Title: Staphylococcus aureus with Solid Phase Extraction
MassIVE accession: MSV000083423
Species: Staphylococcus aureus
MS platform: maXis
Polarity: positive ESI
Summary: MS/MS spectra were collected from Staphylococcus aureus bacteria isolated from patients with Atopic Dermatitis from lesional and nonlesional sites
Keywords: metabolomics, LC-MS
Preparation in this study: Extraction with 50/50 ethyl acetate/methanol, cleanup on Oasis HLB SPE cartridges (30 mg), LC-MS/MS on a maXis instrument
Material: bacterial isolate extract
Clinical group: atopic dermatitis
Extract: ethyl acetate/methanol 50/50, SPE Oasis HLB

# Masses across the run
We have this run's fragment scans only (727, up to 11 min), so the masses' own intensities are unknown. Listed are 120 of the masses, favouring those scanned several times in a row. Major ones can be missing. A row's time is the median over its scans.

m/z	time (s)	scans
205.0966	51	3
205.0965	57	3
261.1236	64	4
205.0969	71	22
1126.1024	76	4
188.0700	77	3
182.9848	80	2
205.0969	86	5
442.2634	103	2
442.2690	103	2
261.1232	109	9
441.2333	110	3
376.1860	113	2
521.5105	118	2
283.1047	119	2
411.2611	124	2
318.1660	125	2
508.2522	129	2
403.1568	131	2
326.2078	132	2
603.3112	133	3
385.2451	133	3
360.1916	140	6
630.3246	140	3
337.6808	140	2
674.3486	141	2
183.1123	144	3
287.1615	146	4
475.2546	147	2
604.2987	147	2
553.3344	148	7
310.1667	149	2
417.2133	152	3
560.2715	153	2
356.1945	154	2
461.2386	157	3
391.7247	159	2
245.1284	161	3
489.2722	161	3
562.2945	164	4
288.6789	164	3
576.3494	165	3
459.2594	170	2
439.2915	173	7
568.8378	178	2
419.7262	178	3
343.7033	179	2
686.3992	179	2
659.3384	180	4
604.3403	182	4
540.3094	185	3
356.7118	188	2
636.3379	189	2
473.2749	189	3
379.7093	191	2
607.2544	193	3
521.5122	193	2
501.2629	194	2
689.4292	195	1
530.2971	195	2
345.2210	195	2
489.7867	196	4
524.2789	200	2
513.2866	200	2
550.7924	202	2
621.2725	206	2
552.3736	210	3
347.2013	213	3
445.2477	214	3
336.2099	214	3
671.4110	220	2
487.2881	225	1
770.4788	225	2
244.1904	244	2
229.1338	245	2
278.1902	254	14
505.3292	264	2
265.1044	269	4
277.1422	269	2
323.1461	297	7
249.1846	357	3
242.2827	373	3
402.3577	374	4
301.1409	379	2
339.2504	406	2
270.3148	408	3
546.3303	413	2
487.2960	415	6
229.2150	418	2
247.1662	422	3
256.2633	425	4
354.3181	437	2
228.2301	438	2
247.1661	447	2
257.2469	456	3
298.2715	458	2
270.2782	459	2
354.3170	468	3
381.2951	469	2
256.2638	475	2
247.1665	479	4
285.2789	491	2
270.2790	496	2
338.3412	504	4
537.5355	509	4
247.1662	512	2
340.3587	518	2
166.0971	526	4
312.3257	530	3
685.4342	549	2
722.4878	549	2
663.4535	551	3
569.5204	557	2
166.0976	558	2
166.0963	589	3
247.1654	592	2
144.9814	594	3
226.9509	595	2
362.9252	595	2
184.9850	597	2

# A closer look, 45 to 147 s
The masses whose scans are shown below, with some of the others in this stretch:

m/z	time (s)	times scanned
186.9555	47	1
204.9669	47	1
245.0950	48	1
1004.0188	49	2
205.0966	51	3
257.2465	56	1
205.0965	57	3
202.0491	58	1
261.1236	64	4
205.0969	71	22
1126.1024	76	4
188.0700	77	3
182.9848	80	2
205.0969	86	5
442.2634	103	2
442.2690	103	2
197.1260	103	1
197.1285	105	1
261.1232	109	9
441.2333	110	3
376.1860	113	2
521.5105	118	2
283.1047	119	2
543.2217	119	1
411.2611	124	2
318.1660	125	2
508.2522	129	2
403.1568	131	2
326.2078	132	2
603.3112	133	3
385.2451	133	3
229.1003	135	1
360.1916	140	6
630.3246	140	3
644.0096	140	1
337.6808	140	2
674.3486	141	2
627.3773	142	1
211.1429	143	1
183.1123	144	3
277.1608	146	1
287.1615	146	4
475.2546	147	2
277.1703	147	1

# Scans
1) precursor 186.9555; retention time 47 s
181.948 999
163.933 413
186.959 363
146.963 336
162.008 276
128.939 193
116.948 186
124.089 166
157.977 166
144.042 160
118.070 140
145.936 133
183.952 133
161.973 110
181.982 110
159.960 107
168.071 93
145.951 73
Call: Reads as inorganic or metal-containing ion. This scan alone may not settle the call. (p = 0.78)

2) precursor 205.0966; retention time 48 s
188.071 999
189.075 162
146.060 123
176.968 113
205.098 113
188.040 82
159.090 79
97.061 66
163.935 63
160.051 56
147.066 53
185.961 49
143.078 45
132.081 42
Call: [M+H]+ of C11H12N2O2, probably Tryptophan, NC(Cc1c[nH]c2ccccc12)C(=O)O. (p = 0.80). Likely class: Indoles and derivatives.
Ranked candidates for C11H12N2O2 [M+H]+: 80% Tryptophan, NC(Cc1c[nH]c2ccccc12)C(=O)O; 20% not listed
Peak assignments: 132.081: C9H10N+ (piece *Cc1c[nH]c2ccccc12); 146.060: C9H8NO+ (loss of C2H5NO); 159.090: C10H11N2+ tryptophan immonium; 188.071: C11H10NO2+ (loss of NH3); 205.098: C11H13N2O2+ (precursor)

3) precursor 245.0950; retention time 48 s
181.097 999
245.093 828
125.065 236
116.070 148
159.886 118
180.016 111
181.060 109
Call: C10H17N2O3S+; most likely C10H16N2O3S as [M+H]+. No structure assigned. This scan alone may not settle the call. (p = 0.78).
Peak assignments: 116.070: C5H10NO2+; 181.060: C8H9N2O3+; 181.097: C9H13N2O2+ (loss of CH4OS); 245.093: C10H17N2O3S+ (precursor)

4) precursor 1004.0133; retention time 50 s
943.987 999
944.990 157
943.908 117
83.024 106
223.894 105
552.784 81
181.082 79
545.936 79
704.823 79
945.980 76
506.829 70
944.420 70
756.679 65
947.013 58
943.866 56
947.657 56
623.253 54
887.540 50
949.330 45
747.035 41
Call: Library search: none. No formula scored well. Losses from the precursor: C2H4O2 to 943.987. Low-mass fragments fit 83.024 C3H3N2O+.

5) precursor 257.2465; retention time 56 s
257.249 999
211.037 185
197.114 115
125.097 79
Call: Best ion formula, uncertain: C16H33O2+.

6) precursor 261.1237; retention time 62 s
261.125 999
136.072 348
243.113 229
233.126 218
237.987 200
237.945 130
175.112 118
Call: Best ion formula, uncertain: C14H17N2O3+. This scan alone may not settle the call.

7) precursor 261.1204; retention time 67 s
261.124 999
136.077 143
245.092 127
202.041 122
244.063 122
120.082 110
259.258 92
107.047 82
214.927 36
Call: Best ion formula, uncertain: C14H17N2O3+. This scan alone may not settle the call. (p = 0.80).
Ranked candidates for C14H16N2O3 [M+H]+: 24% cyclo(tyrosyl-prolyl), O=C1NC(Cc2ccc(O)cc2)C(=O)N2CCCC12; 76% not listed
Peak assignments: 107.047: C7H7O+; 120.082: C8H10N+; 136.077: C8H10NO+; 245.092: C13H13N2O3+ (loss of CH4); 261.124: C14H17N2O3+ (precursor)

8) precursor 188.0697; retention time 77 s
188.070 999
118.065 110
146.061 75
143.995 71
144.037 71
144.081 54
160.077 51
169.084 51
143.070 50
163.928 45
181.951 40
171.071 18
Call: Composition C11H10NO2+; not identified further.

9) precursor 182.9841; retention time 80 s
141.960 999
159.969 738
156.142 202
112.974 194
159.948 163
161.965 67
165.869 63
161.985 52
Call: Reads as inorganic or metal-containing ion. This scan alone may not settle the call. (p = 0.78)

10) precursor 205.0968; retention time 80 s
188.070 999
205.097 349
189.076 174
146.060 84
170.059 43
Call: Composition C11H13N2O2+; not identified further. (p = 1.00). Likely class: Indoles and derivatives.
Peak assignments: 146.060: C9H8NO+ (loss of C2H5NO); 170.059: C11H8NO+ (loss of H2O + NH3); 188.070: C11H10NO2+ (loss of NH3); 205.097: C11H13N2O2+ (precursor)

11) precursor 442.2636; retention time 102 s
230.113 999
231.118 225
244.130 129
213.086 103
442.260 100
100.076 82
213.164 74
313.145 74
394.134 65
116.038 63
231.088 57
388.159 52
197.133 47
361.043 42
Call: C20H36N5O6+; most likely C20H35N5O6 as [M+H]+. No structure assigned. (p = 0.91).
Ranked candidates for C20H35N5O6 [M+H]+: 8% CCC(C)C(N)C(=O)NC(C(=O)N1CCCC1C(=O)NC(CC(N)=O)C(=O)O)C(C)C (in silico); 4% CC(C)CC(N)C(=O)NC(C(=O)N1CCCC1C(=O)NC(CC(N)=O)C(=O)O)C(C)C (in silico); 88% not listed
Peak assignments: 100.076: C5H10NO+; 197.133: C15H17+; 213.086: C9H13N2O4+; 213.164: C16H21+; 230.113: C9H16N3O4+; 244.130: C10H18N3O4+; 442.260: C20H36N5O6+ (precursor)

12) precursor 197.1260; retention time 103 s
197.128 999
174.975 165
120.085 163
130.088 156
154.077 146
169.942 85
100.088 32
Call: Best ion formula, uncertain: C10H17N2O2+. This scan alone may not settle the call.

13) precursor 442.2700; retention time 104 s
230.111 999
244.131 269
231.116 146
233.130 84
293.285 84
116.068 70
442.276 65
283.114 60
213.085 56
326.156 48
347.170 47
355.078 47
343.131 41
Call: C20H36N5O6+; most likely C20H35N5O6 as [M+H]+. No structure assigned. (p = 0.92).
Ranked candidates for C20H35N5O6 [M+H]+: 8% CCC(C)C(N)C(=O)NC(C(=O)N1CCCC1C(=O)NC(CC(N)=O)C(=O)O)C(C)C (in silico); 4% CC(C)CC(N)C(=O)NC(C(=O)N1CCCC1C(=O)NC(CC(N)=O)C(=O)O)C(C)C (in silico); 88% not listed
Peak assignments: 244.131: C10H18N3O4+; 283.114: C14H19O6+; 347.170: C17H23N4O4+

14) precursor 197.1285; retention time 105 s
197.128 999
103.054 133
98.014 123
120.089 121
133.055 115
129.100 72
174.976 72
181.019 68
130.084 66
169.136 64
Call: Composition C10H17N2O2+; not identified further. This scan alone may not settle the call. (p = 0.90).
Ranked candidates for C10H16N2O2 [M+H]+: 13% N-(2-oxoazepan-3-yl)but-2-enamide, CC=CC(=O)NC1CCCCNC1=O; 87% not listed
Peak assignments: 103.054: C8H7+; 130.084: C6H12NO2+ (loss of C4H5N); 197.128: C10H17N2O2+ (precursor)

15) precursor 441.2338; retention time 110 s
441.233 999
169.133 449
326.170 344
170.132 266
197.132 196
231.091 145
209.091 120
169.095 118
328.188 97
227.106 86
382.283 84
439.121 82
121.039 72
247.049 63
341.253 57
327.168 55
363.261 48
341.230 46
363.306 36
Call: C20H33N4O7+; most likely C20H32N4O7 as [M+H]+. No structure assigned. This scan alone may not settle the call. (p = 0.87).
Peak assignments: 121.039: C6H5N2O+; 169.095: C8H13N2O2+; 169.133: C9H17N2O+; 197.132: C15H17+; 209.091: C10H13N2O3+; 227.106: C15H15O2+; 326.170: C15H24N3O5+; 341.253: C17H33N4O3+ (loss of C3O4); 441.233: C20H33N4O7+ (precursor)

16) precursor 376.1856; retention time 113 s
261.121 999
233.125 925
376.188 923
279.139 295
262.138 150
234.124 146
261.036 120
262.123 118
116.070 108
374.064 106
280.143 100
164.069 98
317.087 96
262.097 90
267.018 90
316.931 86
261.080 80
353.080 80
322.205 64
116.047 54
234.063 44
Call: C19H26N3O5+; most likely C19H25N3O5 as [M+H]+. No structure assigned. (p = 0.94).
Ranked candidates for C19H25N3O5 [M+H]+: 34% Pro-Tyr-Pro, O=C(NC(Cc1ccc(O)cc1)C(=O)N1CCCC1C(=O)O)C1CCCN1; 18% NC(Cc1ccc(OC(=O)C2CCCN2)cc1)C(=O)OC(=O)C1CCCN1; 3% Tyr-Pro-Pro, NC(Cc1ccc(O)cc1)C(=O)N1CCCC1C(=O)N1CCCC1C(=O)O; 45% not listed
Peak assignments: 116.047: C8H6N+; 116.070: C5H10NO2+; 164.069: C9H10NO2+; 234.124: C12H16N3O2+; 261.121: C14H17N2O3+; 262.097: C16H12N3O+; 262.138: C10H20N3O5+; 376.188: C19H26N3O5+ (precursor)

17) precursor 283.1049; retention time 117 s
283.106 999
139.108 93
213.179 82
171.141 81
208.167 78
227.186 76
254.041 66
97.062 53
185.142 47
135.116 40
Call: Composition C14H16N2NaO3+; not identified further. This ion alone may not settle the call.

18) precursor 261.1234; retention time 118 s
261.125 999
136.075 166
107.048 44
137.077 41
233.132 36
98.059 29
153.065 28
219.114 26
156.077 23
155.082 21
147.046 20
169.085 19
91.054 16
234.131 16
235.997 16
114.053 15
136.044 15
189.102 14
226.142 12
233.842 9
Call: [M+H]+ of C14H16N2O3; a weak lead is cyclo(tyrosyl-prolyl), O=C1NC(Cc2ccc(O)cc2)C(=O)N2CCCC12 or something close to it. (p = 0.60). Likely class: Carboxylic acids and derivatives.
Ranked candidates for C14H16N2O3 [M+H]+: 39% cyclo(tyrosyl-prolyl), O=C1NC(Cc2ccc(O)cc2)C(=O)N2CCCC12; 61% not listed
Peak assignments: 91.054: C7H7+; 98.059: C5H8NO+; 107.048: C7H7O+; 114.053: C5H8NO2+; 136.075: C8H10NO+; 153.065: C7H9N2O2+; 155.082: C7H11N2O2+; 169.085: C9H13O3+ (loss of C5H4N2); 189.102: C11H13N2O+ (loss of C3H4O2); 219.114: C12H15N2O2+ (loss of C2H2O); 261.125: C14H17N2O3+ (precursor)

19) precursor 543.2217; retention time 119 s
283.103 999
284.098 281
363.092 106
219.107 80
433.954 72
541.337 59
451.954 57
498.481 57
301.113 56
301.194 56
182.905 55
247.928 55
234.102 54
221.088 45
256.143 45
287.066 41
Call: Composition C28H32N4NaO6+; not identified further. This scan alone may not settle the call. (p = 0.96).
Peak assignments: 284.098: C13H15N3NaO3+

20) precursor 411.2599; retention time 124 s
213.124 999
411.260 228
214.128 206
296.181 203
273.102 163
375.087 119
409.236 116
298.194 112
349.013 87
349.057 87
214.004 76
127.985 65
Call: [M+H]+ of C20H34N4O5; probably CC(C)C(N)C(=O)NC(C(=O)N1CCCC1C(=O)N1CCCC1C(=O)O)C(C)C or a near isomer. (p = 0.72). Likely class: Polypeptides. This scan alone may not settle the call.
Peak assignments: 213.124: C10H17N2O3+; 411.260: C20H35N4O5+ (precursor)

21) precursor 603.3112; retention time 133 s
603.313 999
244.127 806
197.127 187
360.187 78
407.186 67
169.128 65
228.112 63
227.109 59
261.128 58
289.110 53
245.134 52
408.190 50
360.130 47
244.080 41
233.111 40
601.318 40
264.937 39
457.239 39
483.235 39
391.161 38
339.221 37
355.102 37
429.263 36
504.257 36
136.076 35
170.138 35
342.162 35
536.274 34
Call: C29H43N6O8+; most likely C29H42N6O8 as [M+H]+. No structure assigned. (p = 0.75).
Ranked candidates for C29H42N6O8 [M+H]+: 38% CC(C)C(N)C(=O)N1CCCC1C(=O)NC(Cc1ccc(O)cc1)C(=O)N1CCCC1C(=O)NC(CCC(N)=O)C(=O)O; 6% CC(C)C(NC(=O)C1CCCN1)C(=O)NC(Cc1ccc(O)cc1)C(=O)NC(CCC(N)=O)C(=O)N1CCCC1C(=O)O (in silico); 56% not listed
Peak assignments: 136.076: C8H10NO+; 170.138: C7H16N5+; 197.127: C10H17N2O2+; 228.112: C13H14N3O+; 244.127: C10H18N3O4+; 339.221: C13H31N4O6+; 355.102: C17H15N4O5+; 360.130: C16H18N5O5+; 391.161: C18H23N4O6+; 536.274: C25H38N5O8+ (loss of C4H5N); 603.313: C29H43N6O8+ (precursor)

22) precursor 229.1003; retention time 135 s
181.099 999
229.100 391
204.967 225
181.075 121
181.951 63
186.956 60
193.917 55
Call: Composition C10H17N2O2S+; not identified further. This scan alone may not settle the call.

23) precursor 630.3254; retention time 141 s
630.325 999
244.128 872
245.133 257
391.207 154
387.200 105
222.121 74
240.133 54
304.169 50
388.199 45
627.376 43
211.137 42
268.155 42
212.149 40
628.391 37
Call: C30H44N7O8+; most likely C30H43N7O8 as [M+H]+. No structure assigned. (p = 0.91). Likely class: Polypeptides. This scan alone may not settle the call.
Ranked candidates for C30H43N7O8 [M+H]+: 21% NCCCCC(NC(=O)C1CCC(=O)N1)C(=O)NC(Cc1ccccc1)C(=O)N1CCCC1C(=O)NC(CCC(N)=O)C(=O)O (in silico); 79% not listed
Peak assignments: 212.149: C9H18N5O+; 240.133: C11H18N3O3+; 630.325: C30H44N7O8+ (precursor)

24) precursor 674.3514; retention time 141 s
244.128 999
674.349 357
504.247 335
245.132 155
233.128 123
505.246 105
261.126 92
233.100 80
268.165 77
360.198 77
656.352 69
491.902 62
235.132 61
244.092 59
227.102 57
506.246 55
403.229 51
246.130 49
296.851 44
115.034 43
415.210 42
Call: Best ion formula, uncertain: C32H48N7O9+. (p = 0.58).
Ranked candidates for C32H47N7O9 [M+H]+: 20% CC(N)C(=O)NC(C(=O)N1CCCC1C(=O)NC(Cc1ccc(O)cc1)C(=O)N1CCCC1C(=O)NC(CCC(N)=O)C(=O)O)C(C)C; 80% not listed
Peak assignments: 233.128: C13H17N2O2+; 235.132: C14H19O3+; 261.126: C19H17O+; 268.165: C13H22N3O3+; 674.349: C32H48N7O9+ (precursor)

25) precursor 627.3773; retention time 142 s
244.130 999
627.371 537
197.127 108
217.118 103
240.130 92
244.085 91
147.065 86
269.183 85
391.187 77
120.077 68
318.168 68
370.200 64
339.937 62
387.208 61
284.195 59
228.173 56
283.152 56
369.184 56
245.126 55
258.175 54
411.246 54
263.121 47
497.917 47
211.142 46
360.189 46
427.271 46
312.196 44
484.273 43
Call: Best ion formula, uncertain: C29H51N6O9+. This scan alone may not settle the call. (p = 0.63).
Ranked candidates for C29H50N6O9 [M+H]+: 11% CCC(C)C(NC(=O)C1CCCN1C(=O)C(N)C(C)C)C(=O)NC(C(=O)N1CCCC1C(=O)NC(C(=O)O)C(C)O)C(C)O; 89% not listed
Peak assignments: 120.077: C3H10N3O2+; 197.127: C10H17N2O2+; 228.173: C16H22N+; 240.130: C6H18N5O5+; 263.121: C10H19N2O6+; 284.195: C14H26N3O3+; 312.196: C20H26NO2+; 370.200: C17H28N3O6+; 391.187: C20H27N2O6+; 627.371: C29H51N6O9+ (precursor)

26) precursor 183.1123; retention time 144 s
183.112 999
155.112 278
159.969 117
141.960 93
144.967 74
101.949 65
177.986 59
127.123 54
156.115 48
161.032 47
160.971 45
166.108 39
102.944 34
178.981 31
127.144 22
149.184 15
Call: Composition C9H15N2O2+; not identified further. This scan alone may not settle the call.

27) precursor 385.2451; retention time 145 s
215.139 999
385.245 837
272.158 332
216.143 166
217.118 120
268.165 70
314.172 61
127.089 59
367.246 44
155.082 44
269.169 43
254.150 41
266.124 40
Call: C18H33N4O5+; most likely C18H32N4O5 as [M+H]+. No structure assigned. (p = 0.95). Likely class: Polypeptides.
Ranked candidates for C18H32N4O5 [M+H]+: 7% CCC(C)C(N)C(=O)NCC(=O)N1CCCC1C(=O)NC(C(=O)O)C(C)C (in silico); 6% CC(C)CC(N)C(=O)NCC(=O)N1CCCC1C(=O)NC(C(=O)O)C(C)C (in silico); 87% not listed
Peak assignments: 155.082: C7H11N2O2+; 215.139: C10H19N2O3+; 217.118: C9H17N2O4+; 268.165: C13H22N3O3+; 272.158: C12H22N3O4+; 385.245: C18H33N4O5+ (precursor)

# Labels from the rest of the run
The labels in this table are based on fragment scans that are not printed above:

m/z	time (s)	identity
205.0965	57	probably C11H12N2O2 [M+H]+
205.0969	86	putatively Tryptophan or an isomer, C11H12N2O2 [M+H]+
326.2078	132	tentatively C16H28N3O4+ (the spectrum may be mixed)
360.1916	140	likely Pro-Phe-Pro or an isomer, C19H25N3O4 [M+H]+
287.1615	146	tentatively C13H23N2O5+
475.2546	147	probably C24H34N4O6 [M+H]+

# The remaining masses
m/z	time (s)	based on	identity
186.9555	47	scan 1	probably an inorganic or metal-containing ion
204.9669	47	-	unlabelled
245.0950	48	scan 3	probably C10H16N2O3S [M+H]+
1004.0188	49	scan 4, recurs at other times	unlabelled (perhaps background, or a peak's tail)
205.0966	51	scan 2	likely Tryptophan, C11H12N2O2 [M+H]+
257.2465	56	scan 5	tentatively C16H33O2+
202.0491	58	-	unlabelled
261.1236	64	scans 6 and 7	tentatively C14H17N2O3+
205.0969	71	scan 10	C11H13N2O2+
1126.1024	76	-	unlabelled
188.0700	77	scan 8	probably C11H10NO2+
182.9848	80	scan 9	probably an inorganic or metal-containing ion
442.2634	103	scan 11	probably C20H35N5O6 [M+H]+
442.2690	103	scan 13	probably C20H35N5O6 [M+H]+
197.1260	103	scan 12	tentatively C10H17N2O2+
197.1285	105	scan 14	probably C10H17N2O2+
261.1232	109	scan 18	tentatively cyclo(tyrosyl-prolyl) or an isomer, C14H16N2O3 [M+H]+
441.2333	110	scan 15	probably C20H32N4O7 [M+H]+
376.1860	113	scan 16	probably C19H25N3O5 [M+H]+
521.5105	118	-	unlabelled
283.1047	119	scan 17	probably C14H16N2NaO3+
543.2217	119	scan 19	probably C28H32N4NaO6+
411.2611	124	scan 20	likely CC(C)C(N)C(=O)NC(C(=O)N1CCCC1C(=O)N1CCCC1C(=O)O)C(C)C or an isomer, C20H34N4O5 [M+H]+
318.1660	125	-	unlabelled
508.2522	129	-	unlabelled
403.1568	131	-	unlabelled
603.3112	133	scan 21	probably C29H42N6O8 [M+H]+
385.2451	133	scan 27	probably C18H32N4O5 [M+H]+
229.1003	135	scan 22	probably C10H17N2O2S+
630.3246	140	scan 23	probably C30H43N7O8 [M+H]+
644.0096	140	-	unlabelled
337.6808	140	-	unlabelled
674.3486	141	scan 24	tentatively C32H48N7O9+
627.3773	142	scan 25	tentatively C29H51N6O9+
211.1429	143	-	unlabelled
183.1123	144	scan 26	probably C9H15N2O2+
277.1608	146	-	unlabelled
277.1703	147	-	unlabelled